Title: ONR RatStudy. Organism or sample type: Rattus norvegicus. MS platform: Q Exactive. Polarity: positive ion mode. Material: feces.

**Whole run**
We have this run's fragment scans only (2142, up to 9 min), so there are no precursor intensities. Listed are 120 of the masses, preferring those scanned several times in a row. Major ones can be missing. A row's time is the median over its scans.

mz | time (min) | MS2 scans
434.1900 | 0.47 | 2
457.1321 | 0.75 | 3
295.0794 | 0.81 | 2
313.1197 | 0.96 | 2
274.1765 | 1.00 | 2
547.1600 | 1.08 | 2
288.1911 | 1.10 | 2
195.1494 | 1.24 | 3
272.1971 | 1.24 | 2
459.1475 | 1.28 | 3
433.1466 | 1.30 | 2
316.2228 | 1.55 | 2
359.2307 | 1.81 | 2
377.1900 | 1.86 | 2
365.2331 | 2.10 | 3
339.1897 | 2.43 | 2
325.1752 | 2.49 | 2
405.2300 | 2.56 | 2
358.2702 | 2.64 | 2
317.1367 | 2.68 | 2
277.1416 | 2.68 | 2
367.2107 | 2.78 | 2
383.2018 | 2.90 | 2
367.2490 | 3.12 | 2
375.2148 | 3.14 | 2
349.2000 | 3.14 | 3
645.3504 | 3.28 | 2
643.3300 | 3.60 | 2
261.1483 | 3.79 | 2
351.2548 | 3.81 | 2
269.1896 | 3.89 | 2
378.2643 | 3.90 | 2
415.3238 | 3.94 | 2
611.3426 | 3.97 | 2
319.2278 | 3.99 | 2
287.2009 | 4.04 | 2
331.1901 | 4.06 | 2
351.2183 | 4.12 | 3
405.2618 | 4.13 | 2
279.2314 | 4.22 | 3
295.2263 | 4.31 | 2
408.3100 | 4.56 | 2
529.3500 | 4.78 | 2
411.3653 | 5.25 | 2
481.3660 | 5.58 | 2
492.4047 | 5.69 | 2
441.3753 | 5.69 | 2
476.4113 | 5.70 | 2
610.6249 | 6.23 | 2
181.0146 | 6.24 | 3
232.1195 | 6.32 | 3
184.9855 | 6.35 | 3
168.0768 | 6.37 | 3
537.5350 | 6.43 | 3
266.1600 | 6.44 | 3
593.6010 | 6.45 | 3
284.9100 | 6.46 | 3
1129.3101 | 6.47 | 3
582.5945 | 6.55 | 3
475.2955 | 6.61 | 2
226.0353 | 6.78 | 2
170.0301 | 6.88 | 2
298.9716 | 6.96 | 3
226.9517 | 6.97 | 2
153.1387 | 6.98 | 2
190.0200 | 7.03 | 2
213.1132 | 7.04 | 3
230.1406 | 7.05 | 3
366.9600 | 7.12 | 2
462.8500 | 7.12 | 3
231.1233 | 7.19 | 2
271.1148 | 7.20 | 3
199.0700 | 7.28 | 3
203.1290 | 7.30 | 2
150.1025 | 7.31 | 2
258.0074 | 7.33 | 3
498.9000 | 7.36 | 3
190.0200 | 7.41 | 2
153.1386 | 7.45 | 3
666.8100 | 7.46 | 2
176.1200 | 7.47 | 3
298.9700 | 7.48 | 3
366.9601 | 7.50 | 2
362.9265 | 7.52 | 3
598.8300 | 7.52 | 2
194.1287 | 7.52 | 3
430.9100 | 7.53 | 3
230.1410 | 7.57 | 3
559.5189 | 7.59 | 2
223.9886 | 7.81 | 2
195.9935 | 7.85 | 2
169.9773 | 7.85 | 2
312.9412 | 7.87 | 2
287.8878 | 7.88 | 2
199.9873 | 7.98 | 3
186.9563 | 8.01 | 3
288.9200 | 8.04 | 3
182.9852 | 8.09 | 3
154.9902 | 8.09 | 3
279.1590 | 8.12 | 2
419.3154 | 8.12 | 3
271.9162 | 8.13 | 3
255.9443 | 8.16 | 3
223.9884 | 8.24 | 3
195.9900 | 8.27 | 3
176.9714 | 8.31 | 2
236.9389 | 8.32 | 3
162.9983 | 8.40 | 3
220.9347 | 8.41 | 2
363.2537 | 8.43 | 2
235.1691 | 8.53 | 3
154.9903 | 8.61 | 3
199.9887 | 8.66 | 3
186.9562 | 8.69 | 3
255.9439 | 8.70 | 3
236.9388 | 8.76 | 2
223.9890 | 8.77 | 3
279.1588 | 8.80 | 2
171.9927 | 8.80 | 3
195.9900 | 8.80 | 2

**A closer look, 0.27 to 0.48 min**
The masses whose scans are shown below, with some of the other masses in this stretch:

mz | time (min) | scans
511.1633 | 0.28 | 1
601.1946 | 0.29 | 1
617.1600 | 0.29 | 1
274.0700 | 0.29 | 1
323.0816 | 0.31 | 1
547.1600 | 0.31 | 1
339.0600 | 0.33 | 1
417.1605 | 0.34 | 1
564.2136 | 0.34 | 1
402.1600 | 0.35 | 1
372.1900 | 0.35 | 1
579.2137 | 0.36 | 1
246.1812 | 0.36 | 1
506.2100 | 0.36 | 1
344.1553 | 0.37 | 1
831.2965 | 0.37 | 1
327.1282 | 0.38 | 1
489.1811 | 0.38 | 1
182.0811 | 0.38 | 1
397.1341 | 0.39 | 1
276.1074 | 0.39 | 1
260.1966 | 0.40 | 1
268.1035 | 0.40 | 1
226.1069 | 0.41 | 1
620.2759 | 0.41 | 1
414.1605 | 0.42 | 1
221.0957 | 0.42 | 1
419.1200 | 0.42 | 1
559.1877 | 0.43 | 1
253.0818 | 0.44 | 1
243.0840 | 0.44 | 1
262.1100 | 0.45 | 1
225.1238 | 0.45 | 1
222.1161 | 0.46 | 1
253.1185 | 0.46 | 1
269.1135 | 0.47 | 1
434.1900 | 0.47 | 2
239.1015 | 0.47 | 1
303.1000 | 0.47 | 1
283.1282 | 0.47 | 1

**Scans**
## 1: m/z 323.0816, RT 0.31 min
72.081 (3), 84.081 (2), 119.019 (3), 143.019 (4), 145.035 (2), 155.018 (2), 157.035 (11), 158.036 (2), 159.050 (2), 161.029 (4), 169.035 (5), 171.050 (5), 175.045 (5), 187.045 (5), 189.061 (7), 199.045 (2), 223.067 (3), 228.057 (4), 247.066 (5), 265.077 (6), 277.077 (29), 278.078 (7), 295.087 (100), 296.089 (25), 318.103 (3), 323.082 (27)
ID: Mass differences fit CO to 295.087, CH2O2 to 277.077. Formula candidates: C13H15N4O4S+, score 0.19. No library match.

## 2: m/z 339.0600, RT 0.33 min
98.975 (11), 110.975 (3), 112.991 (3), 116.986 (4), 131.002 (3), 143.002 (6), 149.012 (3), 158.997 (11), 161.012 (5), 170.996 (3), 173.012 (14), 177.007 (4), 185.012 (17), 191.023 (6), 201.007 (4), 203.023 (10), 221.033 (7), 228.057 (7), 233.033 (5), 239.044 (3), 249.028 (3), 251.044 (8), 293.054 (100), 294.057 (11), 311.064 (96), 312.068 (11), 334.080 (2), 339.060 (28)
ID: Likely metal adduct ion. Confidence 0.72.

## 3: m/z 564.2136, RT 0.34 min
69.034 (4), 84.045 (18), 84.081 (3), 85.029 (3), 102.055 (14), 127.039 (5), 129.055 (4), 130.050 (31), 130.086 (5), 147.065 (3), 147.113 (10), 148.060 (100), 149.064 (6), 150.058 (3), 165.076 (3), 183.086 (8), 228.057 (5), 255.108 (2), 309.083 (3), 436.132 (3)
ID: Fragments with one fitting formula: 130.050 C5H8NO3+, 102.055 C4H8NO2+, 84.045 C4H6NO+. No confident formula. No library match.

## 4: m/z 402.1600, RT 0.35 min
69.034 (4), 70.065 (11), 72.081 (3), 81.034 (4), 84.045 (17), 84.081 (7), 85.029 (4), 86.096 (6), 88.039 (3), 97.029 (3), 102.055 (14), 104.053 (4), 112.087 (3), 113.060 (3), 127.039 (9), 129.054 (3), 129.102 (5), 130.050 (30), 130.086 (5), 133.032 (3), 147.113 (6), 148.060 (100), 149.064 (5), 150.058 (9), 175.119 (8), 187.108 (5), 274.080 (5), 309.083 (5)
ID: Fragments with one fitting formula: 130.050 C5H8NO3+, 102.055 C4H8NO2+, 86.096 C5H12N+, 84.081 C5H10N+, 84.045 C4H6NO+, 70.065 C4H8N+. No confident formula. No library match.

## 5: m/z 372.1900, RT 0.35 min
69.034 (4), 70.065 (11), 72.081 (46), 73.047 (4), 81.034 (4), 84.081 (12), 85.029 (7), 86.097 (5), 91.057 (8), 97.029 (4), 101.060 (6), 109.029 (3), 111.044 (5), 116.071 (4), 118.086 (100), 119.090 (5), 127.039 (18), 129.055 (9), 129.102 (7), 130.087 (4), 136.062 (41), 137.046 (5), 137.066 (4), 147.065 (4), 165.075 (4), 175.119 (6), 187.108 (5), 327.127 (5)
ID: Fragments with one fitting formula: 118.086 C5H12NO2+, 85.029 C4H5O2+, 84.081 C5H10N+, 72.081 C4H10N+, 70.065 C4H8N+. No confident formula. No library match.

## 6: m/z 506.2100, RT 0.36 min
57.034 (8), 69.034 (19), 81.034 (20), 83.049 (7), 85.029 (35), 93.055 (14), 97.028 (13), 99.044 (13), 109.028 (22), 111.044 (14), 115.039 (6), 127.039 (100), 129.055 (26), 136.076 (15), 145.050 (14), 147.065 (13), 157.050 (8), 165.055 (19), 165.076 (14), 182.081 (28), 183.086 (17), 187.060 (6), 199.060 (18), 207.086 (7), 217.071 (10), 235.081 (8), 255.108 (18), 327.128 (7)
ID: Ion formula probably C18H36NO15+. Confidence 0.78.
Peak assignments:
m/z 57.034 C3H5O+
m/z 69.034 C4H5O+
m/z 81.034 C5H5O+
m/z 83.049 C5H7O+
m/z 85.029 C4H5O2+
m/z 93.055 C3H9O3+
m/z 97.028 C5H5O2+
m/z 99.044 C5H7O2+
m/z 109.028 C6H5O2+
m/z 111.044 C6H7O2+
m/z 115.039 C5H7O3+
m/z 127.039 C6H7O3+
m/z 129.055 C6H9O3+
m/z 145.050 C6H9O4+
m/z 147.065 C6H11O4+
m/z 157.050 C7H9O4+
m/z 165.055 C9H9O3+
m/z 165.076 C6H13O5+
m/z 182.081 C9H12NO3+
m/z 183.086 C6H15O6+
m/z 187.060 C8H11O5+
m/z 199.060 C9H11O5+
m/z 207.086 C8H15O6+
m/z 217.071 C9H13O6+
m/z 235.081 C9H15O7+
m/z 255.108 C9H19O8+
m/z 327.128 C12H23O10+

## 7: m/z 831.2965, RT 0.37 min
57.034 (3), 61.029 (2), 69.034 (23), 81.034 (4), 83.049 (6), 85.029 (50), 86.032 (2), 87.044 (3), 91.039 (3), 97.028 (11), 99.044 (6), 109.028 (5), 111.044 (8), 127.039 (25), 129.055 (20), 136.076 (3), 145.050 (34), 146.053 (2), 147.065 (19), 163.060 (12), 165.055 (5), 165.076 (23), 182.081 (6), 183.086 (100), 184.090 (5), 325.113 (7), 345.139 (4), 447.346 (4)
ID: C30H55O26+; most likely C30H54O26 as [M+H]+. No structure assigned. Confidence 0.74.
Peak assignments:
m/z 69.034 C4H5O+
m/z 83.049 C5H7O+
m/z 85.029 C4H5O2+
m/z 97.028 C5H5O2+
m/z 99.044 C5H7O2+
m/z 109.028 C6H5O2+
m/z 111.044 C6H7O2+
m/z 127.039 C6H7O3+
m/z 129.055 C6H9O3+
m/z 145.050 C6H9O4+
m/z 147.065 C6H11O4+
m/z 163.060 C6H11O5+
m/z 165.055 C9H9O3+
m/z 165.076 C6H13O5+
m/z 183.086 C6H15O6+
m/z 325.113 C12H21O10+

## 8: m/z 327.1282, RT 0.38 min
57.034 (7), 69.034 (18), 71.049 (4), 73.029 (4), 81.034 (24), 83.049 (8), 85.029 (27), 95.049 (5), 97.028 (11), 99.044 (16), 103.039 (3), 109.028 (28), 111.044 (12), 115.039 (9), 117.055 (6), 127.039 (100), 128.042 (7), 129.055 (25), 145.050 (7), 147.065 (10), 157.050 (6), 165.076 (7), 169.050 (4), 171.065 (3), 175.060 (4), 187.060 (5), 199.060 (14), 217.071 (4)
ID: The ion is C12H23O10+. Confidence 1.00. Class: Fatty Acyls.
Peak assignments:
m/z 57.034 C3H5O+
m/z 69.034 C4H5O+
m/z 71.049 C4H7O+
m/z 73.029 C3H5O2+
m/z 81.034 C5H5O+
m/z 83.049 C5H7O+
m/z 85.029 C4H5O2+
m/z 95.049 C6H7O+
m/z 97.028 C5H5O2+
m/z 99.044 C5H7O2+
m/z 109.028 C6H5O2+
m/z 111.044 C6H7O2+
m/z 115.039 C5H7O3+
m/z 117.055 C5H9O3+
m/z 127.039 C6H7O3+
m/z 129.055 C6H9O3+
m/z 145.050 C6H9O4+
m/z 147.065 C6H11O4+
m/z 157.050 C7H9O4+
m/z 165.076 C6H13O5+
m/z 169.050 C8H9O4+
m/z 199.060 C9H11O5+
m/z 217.071 C9H13O6+
Structure candidates for C12H24O11 [M+H-H2O]+, most likely first:
maltitol, OCC(O)C(O)C(OC1OC(CO)C(O)C(O)C1O)C(O)CO 28%
alpha-Galf-(1->2)-Gal-OH, OCC(O)C(O)C(O)C(CO)OC1OC(C(O)CO)C(O)C1O 3%
other 69%

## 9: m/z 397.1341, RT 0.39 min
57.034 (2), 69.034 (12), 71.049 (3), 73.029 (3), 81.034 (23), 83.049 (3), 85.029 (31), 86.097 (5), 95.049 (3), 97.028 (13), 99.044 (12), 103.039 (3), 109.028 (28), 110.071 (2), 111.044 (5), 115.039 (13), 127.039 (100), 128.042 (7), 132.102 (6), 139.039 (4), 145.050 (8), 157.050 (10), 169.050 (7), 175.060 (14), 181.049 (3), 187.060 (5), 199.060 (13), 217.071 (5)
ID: C15H25O12+; most likely C15H24O12 as [M+H]+. No structure assigned. Confidence 0.71.
Peak assignments:
m/z 69.034 C4H5O+
m/z 81.034 C5H5O+
m/z 85.029 C4H5O2+
m/z 97.028 C5H5O2+
m/z 99.044 C5H7O2+
m/z 109.028 C6H5O2+
m/z 111.044 C6H7O2+
m/z 115.039 C5H7O3+
m/z 127.039 C6H7O3+
m/z 139.039 C7H7O3+
m/z 145.050 C6H9O4+
m/z 157.050 C7H9O4+
m/z 169.050 C8H9O4+
m/z 175.060 C7H11O5+
m/z 187.060 C8H11O5+
m/z 199.060 C9H11O5+
m/z 217.071 C9H13O6+

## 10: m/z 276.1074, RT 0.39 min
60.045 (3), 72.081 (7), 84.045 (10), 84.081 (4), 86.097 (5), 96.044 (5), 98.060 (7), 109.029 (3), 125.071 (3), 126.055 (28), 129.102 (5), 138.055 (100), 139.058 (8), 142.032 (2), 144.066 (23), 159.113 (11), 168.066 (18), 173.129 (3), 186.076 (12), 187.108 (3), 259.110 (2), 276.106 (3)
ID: Likely N-Acetylmuramic Acid, CC(=O)NC1C(O)OC(CO)C(O)C1OC(C)C(=O)O (C11H19NO8, [M+H-H2O]+). Confidence 0.75. Class: Organooxygen compounds.
Peak assignments:
m/z 72.081 C4H10N+
m/z 84.045 C4H6NO+
m/z 86.097 C5H12N+
m/z 96.044 C5H6NO+
m/z 98.060 C5H8NO+
m/z 126.055 C6H8NO2+
m/z 138.055 C7H8NO2+
m/z 144.066 C6H10NO3+
m/z 168.066 C8H10NO3+
m/z 186.076 C8H12NO4+
m/z 276.106 C11H18NO7+ precursor
Structure candidates, most likely first:
N-Acetylmuramic Acid, CC(=O)NC1C(O)OC(CO)C(O)C1OC(C)C(=O)O as [M+H-H2O]+ 75%
CC(O)=NC1C2OCC(O2)C(O)C1OC(C)C(=O)O as [M+H]+ 13%
other 12%

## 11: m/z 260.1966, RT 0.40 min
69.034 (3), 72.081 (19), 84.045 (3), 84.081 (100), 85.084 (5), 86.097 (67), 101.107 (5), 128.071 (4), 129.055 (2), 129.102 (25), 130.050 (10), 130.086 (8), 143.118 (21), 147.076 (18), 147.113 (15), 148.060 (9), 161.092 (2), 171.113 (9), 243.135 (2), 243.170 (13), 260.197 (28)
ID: C12H26N3O3+; most likely C12H25N3O3 as [M+H]+. No structure assigned. Confidence 0.96. Class: Carboxylic acids and derivatives.
Peak assignments:
m/z 72.081 C4H10N+
m/z 84.081 C5H10N+
m/z 86.097 C5H12N+
m/z 101.107 C5H13N2+
m/z 129.102 C6H13N2O+
m/z 130.050 C5H8NO3+
m/z 130.086 C6H12NO2+
m/z 143.118 C7H15N2O+
m/z 147.076 C5H11N2O3+
m/z 147.113 C6H15N2O2+
m/z 171.113 C8H15N2O2+
m/z 243.170 C12H23N2O3+
m/z 260.197 C12H26N3O3+ precursor
Structure candidates for C12H25N3O3 [M+H]+, most likely first:
Lysyl-Isoleucine, CCC(C)C(NC(=O)C(N)CCCCN)C(=O)O 9%
isoleucyl-lysine, CCC(C)C(N)C(=O)NC(CCCCN)C(=O)O 5%
H-Lys-Leu-OH, CC(C)CC(NC(=O)C(N)CCCCN)C(=O)O 5%
6-amino-2-(2-aminohexanoylamino)hexanoic acid, CCCCC(N)C(=O)NC(CCCCN)C(=O)O 3%
other 78%

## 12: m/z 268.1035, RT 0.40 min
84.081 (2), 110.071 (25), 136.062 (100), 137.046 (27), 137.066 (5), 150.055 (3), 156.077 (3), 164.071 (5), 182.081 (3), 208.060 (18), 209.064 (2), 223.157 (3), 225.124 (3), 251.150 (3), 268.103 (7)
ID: Likely Adenosine, Nc1ncnc2c1ncn2C1OC(CO)C(O)C1O (C10H13N5O4, [M+H]+). Confidence 0.72. Class: Purine nucleosides.
Peak assignments:
m/z 110.071 C5H8N3+
m/z 136.062 C5H6N5+ protonated adenine
m/z 137.046 C5H5N4O+
m/z 268.103 C10H14N5O4+ precursor
Structure candidates for C10H13N5O4 [M+H]+, most likely first:
Adenosine, Nc1ncnc2c1ncn2C1OC(CO)C(O)C1O 72%
other 28%

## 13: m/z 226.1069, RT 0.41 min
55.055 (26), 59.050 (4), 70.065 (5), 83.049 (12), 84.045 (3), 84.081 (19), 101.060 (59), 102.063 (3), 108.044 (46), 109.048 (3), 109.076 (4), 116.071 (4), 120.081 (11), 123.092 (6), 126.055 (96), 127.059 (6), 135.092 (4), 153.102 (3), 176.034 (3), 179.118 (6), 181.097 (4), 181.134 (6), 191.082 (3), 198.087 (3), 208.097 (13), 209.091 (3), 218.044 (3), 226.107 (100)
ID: C11H16NO4+; most likely C11H15NO4 as [M+H]+. No structure assigned. Confidence 0.79.
Peak assignments:
m/z 55.055 C4H7+
m/z 59.050 C3H7O+
m/z 70.065 C4H8N+
m/z 83.049 C5H7O+
m/z 84.081 C5H10N+
m/z 101.060 C5H9O2+
m/z 108.044 C6H6NO+
m/z 116.071 C5H10NO2+
m/z 120.081 C8H10N+
m/z 126.055 C6H8NO2+
m/z 208.097 C11H14NO3+
m/z 226.107 C11H16NO4+ precursor
Structure candidates for C11H15NO4 [M+H]+, most likely first:
5-(3-hydroxy-2-methyl-4-oxo-1-pyridinyl)pentanoic acid, Cc1c(O)c(=O)ccn1CCCCC(=O)O 24%
other 76%

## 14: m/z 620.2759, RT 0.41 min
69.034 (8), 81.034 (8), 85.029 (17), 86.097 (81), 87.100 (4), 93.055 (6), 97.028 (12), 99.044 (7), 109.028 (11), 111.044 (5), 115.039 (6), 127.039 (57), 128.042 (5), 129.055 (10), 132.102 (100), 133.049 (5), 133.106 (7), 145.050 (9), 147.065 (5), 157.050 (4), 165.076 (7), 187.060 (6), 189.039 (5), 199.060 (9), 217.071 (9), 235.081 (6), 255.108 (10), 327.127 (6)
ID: Ion formula probably C24H46NO17+. Confidence 0.74.
Peak assignments:
m/z 69.034 C4H5O+
m/z 81.034 C5H5O+
m/z 85.029 C4H5O2+
m/z 86.097 C5H12N+
m/z 93.055 C3H9O3+
m/z 97.028 C5H5O2+
m/z 99.044 C5H7O2+
m/z 109.028 C6H5O2+
m/z 111.044 C6H7O2+
m/z 115.039 C5H7O3+
m/z 127.039 C6H7O3+
m/z 129.055 C6H9O3+
m/z 132.102 C6H14NO2+
m/z 133.049 C5H9O4+
m/z 145.050 C6H9O4+
m/z 147.065 C6H11O4+
m/z 165.076 C6H13O5+
m/z 187.060 C8H11O5+
m/z 189.039 C7H9O6+
m/z 199.060 C9H11O5+
m/z 217.071 C9H13O6+
m/z 235.081 C9H15O7+
m/z 255.108 C9H19O8+
m/z 327.127 C12H23O10+

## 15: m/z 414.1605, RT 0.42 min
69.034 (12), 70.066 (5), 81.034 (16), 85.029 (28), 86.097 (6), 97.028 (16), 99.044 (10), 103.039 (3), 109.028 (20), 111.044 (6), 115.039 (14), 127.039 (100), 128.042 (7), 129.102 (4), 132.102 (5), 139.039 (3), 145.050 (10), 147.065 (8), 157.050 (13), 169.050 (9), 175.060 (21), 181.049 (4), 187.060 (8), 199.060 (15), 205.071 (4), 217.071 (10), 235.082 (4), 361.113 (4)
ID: Elutes with scan 9, and the two masses fit one molecule, C15H24O12, as [M+H]+ there and [M+NH4]+ here. So this ion is probably C15H28NO12+.
Peak assignments:
m/z 69.034 C4H5O+
m/z 81.034 C5H5O+
m/z 85.029 C4H5O2+
m/z 97.028 C5H5O2+
m/z 99.044 C5H7O2+
m/z 109.028 C6H5O2+
m/z 111.044 C6H7O2+
m/z 115.039 C5H7O3+
m/z 127.039 C6H7O3+
m/z 145.050 C6H9O4+
m/z 147.065 C6H11O4+
m/z 157.050 C7H9O4+
m/z 169.050 C8H9O4+
m/z 175.060 C7H11O5+
m/z 187.060 C8H11O5+
m/z 199.060 C9H11O5+
m/z 217.071 C9H13O6+
m/z 235.082 C9H15O7+
m/z 361.113 C15H21O10+

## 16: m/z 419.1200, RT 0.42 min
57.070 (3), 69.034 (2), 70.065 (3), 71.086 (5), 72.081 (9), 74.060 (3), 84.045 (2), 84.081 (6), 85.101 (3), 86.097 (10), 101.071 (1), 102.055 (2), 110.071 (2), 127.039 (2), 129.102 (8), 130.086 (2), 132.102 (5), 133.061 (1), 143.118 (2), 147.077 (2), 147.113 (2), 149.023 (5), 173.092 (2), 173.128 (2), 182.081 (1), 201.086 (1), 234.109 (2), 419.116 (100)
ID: Fragments with one fitting formula: 147.113 C6H15N2O2+, 102.055 C4H8NO2+, 101.071 C4H9N2O+, 86.097 C5H12N+, 85.101 C6H13+, 84.081 C5H10N+, 84.045 C4H6NO+, 74.060 C3H8NO+, 72.081 C4H10N+, 71.086 C5H11+, 70.065 C4H8N+, 57.070 C4H9+. Formula candidates: C18H19N4O8+, score 0.14. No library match.

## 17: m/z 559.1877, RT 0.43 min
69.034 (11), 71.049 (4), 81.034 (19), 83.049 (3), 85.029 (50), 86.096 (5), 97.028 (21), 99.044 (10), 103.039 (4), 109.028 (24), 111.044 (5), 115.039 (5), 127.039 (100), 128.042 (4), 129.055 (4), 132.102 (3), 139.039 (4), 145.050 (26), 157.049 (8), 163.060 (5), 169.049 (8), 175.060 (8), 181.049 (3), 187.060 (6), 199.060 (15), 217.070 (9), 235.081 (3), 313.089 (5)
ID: C21H35O17+; most likely C21H34O17 as [M+H]+. No structure assigned. Confidence 0.75.
Peak assignments:
m/z 69.034 C4H5O+
m/z 81.034 C5H5O+
m/z 85.029 C4H5O2+
m/z 97.028 C5H5O2+
m/z 99.044 C5H7O2+
m/z 109.028 C6H5O2+
m/z 111.044 C6H7O2+
m/z 115.039 C5H7O3+
m/z 127.039 C6H7O3+
m/z 145.050 C6H9O4+
m/z 157.049 C7H9O4+
m/z 163.060 C6H11O5+
m/z 169.049 C8H9O4+
m/z 175.060 C7H11O5+
m/z 187.060 C8H11O5+
m/z 199.060 C9H11O5+
m/z 217.070 C9H13O6+

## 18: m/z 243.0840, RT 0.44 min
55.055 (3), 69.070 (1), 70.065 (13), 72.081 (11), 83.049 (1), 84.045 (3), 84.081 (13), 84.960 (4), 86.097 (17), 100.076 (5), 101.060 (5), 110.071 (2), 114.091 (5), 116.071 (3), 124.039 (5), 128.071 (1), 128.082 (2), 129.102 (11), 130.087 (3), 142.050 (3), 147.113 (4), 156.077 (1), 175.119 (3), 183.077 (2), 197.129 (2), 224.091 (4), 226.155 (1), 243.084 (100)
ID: Fragments with one fitting formula: 84.081 C5H10N+, 84.045 C4H6NO+, 72.081 C4H10N+, 70.065 C4H8N+, 69.070 C5H9+, 55.055 C4H7+. No confident formula. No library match.

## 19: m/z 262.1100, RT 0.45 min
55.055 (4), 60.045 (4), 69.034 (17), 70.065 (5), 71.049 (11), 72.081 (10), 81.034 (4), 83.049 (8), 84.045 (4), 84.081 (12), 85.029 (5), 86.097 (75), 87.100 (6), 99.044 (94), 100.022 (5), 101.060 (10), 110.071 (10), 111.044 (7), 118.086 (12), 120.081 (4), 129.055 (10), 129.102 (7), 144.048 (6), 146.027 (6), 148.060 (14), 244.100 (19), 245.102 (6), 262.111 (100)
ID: Ion formula probably C11H20NO4S+. Confidence 0.74.
Peak assignments:
m/z 55.055 C4H7+
m/z 60.045 C2H6NO+
m/z 69.034 C4H5O+
m/z 70.065 C4H8N+
m/z 71.049 C4H7O+
m/z 72.081 C4H10N+
m/z 83.049 C5H7O+
m/z 84.045 C4H6NO+
m/z 84.081 C5H10N+
m/z 85.029 C4H5O2+
m/z 86.097 C5H12N+
m/z 99.044 C5H7O2+
m/z 100.022 C4H6NS+
m/z 101.060 C5H9O2+
m/z 111.044 C6H7O2+
m/z 118.086 C5H12NO2+
m/z 120.081 C8H10N+
m/z 129.055 C6H9O3+
m/z 144.048 C6H10NOS+
m/z 146.027 C5H8NO2S+
m/z 148.060 C5H10NO4+
m/z 244.100 C11H18NO3S+
m/z 262.111 C11H20NO4S+ precursor

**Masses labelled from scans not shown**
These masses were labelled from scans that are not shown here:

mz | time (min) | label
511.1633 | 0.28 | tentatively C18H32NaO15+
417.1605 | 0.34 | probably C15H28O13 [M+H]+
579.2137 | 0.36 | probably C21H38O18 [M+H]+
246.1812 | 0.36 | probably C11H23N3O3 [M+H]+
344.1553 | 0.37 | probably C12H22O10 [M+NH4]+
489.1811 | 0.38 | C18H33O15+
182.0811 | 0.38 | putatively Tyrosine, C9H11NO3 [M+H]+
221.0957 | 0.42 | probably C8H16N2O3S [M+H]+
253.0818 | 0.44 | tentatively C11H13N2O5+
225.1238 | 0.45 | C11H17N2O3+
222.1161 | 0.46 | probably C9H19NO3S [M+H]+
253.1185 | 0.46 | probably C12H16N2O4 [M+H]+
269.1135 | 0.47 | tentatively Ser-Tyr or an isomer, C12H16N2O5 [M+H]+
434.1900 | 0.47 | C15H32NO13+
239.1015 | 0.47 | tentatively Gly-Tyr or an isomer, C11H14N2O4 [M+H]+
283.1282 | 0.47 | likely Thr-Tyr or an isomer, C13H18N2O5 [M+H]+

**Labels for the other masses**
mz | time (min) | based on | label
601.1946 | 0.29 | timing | probably [M+Na]+ of the molecule that gives 579.2137 (C21H38O18)
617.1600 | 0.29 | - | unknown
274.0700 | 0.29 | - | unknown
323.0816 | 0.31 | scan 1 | unknown
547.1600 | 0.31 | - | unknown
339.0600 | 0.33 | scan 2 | probably a metal adduct ion
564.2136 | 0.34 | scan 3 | unknown
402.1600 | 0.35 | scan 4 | unknown
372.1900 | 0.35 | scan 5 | unknown
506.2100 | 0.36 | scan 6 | tentatively C18H36NO15+
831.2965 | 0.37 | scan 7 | probably C30H54O26 [M+H]+
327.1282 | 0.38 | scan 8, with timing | probably [M+H]+ of the molecule that gives 344.1553 (C12H22O10)
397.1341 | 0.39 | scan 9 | probably C15H24O12 [M+H]+
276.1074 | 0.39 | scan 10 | likely N-Acetylmuramic Acid, C11H19NO8 [M+H-H2O]+
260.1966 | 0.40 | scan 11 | probably C12H25N3O3 [M+H]+
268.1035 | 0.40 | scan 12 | likely Adenosine, C10H13N5O4 [M+H]+
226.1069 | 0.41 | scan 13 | probably C11H15NO4 [M+H]+
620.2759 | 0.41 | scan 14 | tentatively C24H46NO17+
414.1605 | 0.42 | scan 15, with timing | probably [M+NH4]+ of the molecule that gives 397.1341 (C15H24O12)
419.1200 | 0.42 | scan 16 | unknown
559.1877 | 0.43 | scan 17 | probably C21H34O17 [M+H]+
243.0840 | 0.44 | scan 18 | unknown
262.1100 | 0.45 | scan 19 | tentatively C11H20NO4S+
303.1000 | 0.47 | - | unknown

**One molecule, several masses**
- At 0.36 min, 2 masses probably come from one molecule, C21H38O18: 579.2137 [M+H]+ and 601.1946 [M+Na]+.
- At 0.37 min, 2 masses probably come from one molecule, C12H22O10: 344.1553 [M+NH4]+ and 327.1282 [M+H]+.
- At 0.39 min, 2 masses probably come from one molecule, C15H24O12: 397.1341 [M+H]+ and 414.1605 [M+NH4]+.